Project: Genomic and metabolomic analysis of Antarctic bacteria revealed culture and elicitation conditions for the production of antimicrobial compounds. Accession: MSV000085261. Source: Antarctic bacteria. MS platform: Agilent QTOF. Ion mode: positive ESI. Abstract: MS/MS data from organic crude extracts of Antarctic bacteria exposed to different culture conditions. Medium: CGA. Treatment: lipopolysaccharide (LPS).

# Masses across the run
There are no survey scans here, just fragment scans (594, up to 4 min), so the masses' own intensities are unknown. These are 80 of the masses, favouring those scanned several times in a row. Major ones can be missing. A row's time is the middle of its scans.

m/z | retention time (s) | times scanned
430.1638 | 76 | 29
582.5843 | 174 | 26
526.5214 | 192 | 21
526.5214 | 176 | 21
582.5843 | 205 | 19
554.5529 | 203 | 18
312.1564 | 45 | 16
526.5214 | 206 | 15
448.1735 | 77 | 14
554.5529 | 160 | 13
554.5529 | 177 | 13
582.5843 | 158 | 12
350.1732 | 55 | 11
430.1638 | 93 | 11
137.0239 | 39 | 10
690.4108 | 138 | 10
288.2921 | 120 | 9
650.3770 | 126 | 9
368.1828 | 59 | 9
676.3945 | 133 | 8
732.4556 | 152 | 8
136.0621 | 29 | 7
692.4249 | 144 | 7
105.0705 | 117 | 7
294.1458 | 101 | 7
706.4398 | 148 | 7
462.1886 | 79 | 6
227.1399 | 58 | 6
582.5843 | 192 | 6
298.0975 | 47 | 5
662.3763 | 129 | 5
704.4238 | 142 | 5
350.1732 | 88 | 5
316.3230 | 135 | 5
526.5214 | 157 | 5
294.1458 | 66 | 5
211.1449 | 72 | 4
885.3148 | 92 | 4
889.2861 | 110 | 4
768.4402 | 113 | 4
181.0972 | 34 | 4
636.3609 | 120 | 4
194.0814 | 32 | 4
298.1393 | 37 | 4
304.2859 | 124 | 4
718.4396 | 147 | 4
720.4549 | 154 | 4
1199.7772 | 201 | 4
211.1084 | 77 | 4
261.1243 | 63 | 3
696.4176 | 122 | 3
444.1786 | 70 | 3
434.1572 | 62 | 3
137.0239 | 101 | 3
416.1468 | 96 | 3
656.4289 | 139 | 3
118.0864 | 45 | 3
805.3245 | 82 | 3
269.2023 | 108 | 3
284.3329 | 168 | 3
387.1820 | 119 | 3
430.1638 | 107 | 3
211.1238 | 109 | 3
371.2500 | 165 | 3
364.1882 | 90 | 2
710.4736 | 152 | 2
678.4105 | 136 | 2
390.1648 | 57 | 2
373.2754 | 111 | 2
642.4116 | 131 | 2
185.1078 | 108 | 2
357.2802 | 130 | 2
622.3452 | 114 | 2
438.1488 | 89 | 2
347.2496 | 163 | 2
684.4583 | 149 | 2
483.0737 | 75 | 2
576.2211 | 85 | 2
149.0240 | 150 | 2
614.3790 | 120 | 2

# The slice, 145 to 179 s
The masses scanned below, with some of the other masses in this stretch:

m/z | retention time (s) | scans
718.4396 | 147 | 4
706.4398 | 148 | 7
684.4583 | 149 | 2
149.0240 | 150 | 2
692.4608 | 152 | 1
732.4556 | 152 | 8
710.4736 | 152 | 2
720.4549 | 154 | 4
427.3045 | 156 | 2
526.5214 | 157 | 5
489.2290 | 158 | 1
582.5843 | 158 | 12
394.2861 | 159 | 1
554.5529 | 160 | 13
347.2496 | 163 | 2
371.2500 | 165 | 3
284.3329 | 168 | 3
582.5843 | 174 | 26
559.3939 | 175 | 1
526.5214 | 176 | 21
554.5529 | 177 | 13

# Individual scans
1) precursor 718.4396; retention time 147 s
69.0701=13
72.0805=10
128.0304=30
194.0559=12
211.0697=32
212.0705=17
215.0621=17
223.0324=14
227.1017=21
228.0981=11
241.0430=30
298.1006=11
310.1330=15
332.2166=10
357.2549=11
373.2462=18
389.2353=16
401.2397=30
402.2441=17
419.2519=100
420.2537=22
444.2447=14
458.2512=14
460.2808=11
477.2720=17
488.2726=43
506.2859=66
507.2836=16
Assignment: By mass alone: 72.0805 C4H10N+, 69.0701 C5H9+. No formula scored well. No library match.

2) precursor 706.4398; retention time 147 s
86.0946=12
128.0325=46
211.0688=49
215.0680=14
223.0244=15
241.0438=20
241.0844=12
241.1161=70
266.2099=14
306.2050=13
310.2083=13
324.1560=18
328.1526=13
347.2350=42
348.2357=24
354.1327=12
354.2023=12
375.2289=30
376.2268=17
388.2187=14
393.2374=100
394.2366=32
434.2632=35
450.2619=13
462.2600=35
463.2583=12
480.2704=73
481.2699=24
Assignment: Likely formula C34H61N5O9 ([M+Na]+, ion C34H61N5NaO9+). This ion alone may not settle the call.
Assigned peaks: 86.0946: C5H12N+; 394.2366: C23H33NNaO3+

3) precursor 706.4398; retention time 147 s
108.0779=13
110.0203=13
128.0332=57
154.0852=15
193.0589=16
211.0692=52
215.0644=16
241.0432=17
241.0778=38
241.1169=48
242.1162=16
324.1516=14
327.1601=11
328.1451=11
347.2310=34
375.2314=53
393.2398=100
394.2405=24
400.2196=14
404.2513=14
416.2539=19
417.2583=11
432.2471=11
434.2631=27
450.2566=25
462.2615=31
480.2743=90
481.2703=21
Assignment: Likely formula C34H61N5O9 ([M+Na]+, ion C34H61N5NaO9+). This ion alone may not settle the call.
Assigned peaks: 110.0203: C3H5NNaO2+; 128.0332: C5H6NO3+; 154.0852: C8H12NO2+

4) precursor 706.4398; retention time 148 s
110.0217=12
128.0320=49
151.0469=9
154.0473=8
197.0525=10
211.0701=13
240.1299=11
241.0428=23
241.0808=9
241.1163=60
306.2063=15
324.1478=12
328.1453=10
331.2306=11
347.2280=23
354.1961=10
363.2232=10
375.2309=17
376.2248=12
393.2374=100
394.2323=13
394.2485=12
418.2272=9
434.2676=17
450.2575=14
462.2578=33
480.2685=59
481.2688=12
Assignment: Tentative composition C34H61N5NaO9+. This ion alone may not settle the call.
Assigned peaks: 128.0320: C3H7NNaO3+; 154.0473: C5H9NNaO3+; 306.2063: C18H28NO3+; 394.2485: C22H33N3NaO2+

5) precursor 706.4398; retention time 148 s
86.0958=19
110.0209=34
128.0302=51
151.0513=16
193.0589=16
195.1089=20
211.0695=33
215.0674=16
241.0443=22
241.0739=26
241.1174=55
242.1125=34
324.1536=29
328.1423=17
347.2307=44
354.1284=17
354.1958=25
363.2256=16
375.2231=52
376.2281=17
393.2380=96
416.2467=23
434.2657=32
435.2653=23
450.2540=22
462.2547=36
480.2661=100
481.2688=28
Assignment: Tentative composition C34H61N5NaO9+. This ion alone may not settle the call.
Assigned peaks: 86.0958: C5H12N+; 110.0209: C3H5NNaO2+; 434.2657: C23H36N3O5+

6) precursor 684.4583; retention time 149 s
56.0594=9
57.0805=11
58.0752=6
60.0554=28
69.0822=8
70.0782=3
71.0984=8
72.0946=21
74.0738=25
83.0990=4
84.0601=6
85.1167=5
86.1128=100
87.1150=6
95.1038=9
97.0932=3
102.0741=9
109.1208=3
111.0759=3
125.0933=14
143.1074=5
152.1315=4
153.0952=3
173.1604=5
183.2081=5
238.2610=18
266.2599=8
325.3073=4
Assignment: Elutes with scan 2, and together they fit one molecule, C34H61N5O9, as [M+Na]+ there and [M+H]+ here. The ion is then C34H62N5O9+.

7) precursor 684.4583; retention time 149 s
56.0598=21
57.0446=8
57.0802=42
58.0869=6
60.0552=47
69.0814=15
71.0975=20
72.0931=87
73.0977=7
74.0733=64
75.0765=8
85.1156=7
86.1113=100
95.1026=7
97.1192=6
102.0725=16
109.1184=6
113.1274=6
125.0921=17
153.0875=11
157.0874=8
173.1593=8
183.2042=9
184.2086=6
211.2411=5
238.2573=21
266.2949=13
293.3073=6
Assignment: Elutes with scan 2, and together they fit one molecule, C34H61N5O9, as [M+Na]+ there and [M+H]+ here. So this ion is probably C34H62N5O9+.

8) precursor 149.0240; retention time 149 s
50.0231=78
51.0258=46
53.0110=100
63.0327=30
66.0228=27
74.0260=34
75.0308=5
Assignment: Tentative composition C8H5O3+. Much of the strong signal is not assigned to this ion.

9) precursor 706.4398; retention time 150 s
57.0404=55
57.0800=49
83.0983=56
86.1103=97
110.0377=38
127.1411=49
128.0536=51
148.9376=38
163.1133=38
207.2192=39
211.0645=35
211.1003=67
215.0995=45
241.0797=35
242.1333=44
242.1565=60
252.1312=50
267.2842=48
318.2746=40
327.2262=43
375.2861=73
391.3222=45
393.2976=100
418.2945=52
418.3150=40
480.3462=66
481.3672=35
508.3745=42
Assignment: Tentative composition C34H61N5NaO9+. This ion alone may not settle the call.
Assigned peaks: 211.0645: C4H11N4O6+; 242.1565: C8H21N5NaO2+; 391.3222: C25H43O3+

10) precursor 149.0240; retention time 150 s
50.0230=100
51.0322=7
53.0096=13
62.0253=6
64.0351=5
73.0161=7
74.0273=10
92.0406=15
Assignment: Tentative composition C8H5O3+. Much of the strong signal is not assigned to this ion.

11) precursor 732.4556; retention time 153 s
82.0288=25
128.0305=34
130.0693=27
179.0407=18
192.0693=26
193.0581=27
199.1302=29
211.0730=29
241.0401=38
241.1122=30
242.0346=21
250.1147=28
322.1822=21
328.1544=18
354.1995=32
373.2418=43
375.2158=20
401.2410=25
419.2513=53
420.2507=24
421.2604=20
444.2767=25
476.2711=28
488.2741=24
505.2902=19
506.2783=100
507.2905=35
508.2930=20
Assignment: By mass alone: 82.0288 C4H4NO+. No formula scored well. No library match.

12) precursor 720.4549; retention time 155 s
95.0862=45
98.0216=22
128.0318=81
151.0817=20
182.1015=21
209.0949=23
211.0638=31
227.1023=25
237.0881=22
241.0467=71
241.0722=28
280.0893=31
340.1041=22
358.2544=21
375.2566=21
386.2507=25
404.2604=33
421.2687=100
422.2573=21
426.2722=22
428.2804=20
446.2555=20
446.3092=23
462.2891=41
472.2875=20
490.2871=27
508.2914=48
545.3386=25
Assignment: Tentative composition C35H63N5NaO9+. This ion alone may not settle the call.
Assigned peaks: 95.0862: C7H11+; 98.0216: C2H5NNaO2+; 128.0318: C3H7NNaO3+

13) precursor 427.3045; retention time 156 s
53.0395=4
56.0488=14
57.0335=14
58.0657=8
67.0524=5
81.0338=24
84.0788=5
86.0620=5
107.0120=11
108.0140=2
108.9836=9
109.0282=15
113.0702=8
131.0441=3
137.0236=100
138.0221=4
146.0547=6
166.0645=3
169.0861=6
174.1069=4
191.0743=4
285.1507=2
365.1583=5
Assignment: By mass alone: 58.0657 C3H8N+, 57.0335 C3H5O+, 56.0488 C3H6N+. No formula scored well. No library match.

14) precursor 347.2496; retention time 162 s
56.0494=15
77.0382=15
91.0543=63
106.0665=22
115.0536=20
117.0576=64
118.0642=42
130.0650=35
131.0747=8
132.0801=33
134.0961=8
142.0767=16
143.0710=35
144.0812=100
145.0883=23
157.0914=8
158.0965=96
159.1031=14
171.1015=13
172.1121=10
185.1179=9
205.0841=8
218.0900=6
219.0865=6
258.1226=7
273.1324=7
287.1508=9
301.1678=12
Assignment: Tentative composition C24H31N2+.
Possible structures for C24H30N2 [M+H]+ (probability): CC1=CC(C)(C)Nc2ccc(C3(C)CC(C)(C)Nc4ccccc43)cc21 0.16; not listed 0.84
Assigned peaks: 56.0494: C3H6N+; 77.0382: C6H5+; 91.0543: C7H7+; 115.0536: C9H7+; 118.0642: C8H8N+; 130.0650: C9H8N+; 132.0801: C9H10N+; 134.0961: C9H12N+; 144.0812: C10H10N+; 158.0965: C11H12N+; 172.1121: C12H14N+

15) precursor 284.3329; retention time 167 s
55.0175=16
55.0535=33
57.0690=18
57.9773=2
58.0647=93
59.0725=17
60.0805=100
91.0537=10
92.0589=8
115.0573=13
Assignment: [M]+ of C19H42N; probably cetrimonium, CCCCCCCCCCCCCCCC[N+](C)(C)C or a near isomer. Likely class: Organonitrogen compounds.
Assigned peaks: 55.0535: C4H7+; 57.0690: C4H9+; 58.0647: C3H8N+; 60.0805: C3H10N+

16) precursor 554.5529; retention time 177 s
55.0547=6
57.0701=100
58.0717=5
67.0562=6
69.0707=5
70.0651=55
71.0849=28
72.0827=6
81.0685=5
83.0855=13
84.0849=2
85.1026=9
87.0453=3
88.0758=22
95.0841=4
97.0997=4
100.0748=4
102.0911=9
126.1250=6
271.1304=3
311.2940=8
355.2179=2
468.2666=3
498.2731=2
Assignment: Tentative composition C35H72NO3+.
Assigned peaks: 55.0547: C4H7+; 57.0701: C4H9+; 69.0707: C5H9+; 71.0849: C5H11+; 81.0685: C6H9+; 83.0855: C6H11+; 311.2940: C20H39O2+

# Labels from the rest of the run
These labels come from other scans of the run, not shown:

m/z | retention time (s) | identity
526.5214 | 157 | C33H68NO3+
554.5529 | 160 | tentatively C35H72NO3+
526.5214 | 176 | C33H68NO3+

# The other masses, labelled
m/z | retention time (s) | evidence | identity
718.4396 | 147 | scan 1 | no label
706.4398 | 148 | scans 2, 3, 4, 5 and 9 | probably C34H61N5O9 [M+Na]+
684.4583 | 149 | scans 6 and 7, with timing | probably [M+H]+ of the molecule that gives 706.4398 (C34H61N5O9)
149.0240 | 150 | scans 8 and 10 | tentatively C8H5O3+ (the spectrum may be mixed)
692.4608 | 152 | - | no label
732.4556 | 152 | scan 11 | no label
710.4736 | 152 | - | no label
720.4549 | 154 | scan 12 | tentatively C35H63N5NaO9+
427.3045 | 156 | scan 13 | no label
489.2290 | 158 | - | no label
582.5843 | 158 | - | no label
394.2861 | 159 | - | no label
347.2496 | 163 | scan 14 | tentatively C24H31N2+
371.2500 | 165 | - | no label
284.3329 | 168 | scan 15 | likely cetrimonium or an isomer, C19H42N [M]+, usually a lab contaminant
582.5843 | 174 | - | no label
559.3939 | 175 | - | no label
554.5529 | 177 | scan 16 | tentatively C35H72NO3+

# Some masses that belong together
- At 148 s, 2 masses probably come from one molecule, C34H61N5O9: 706.4398 [M+Na]+ and 684.4583 [M+H]+.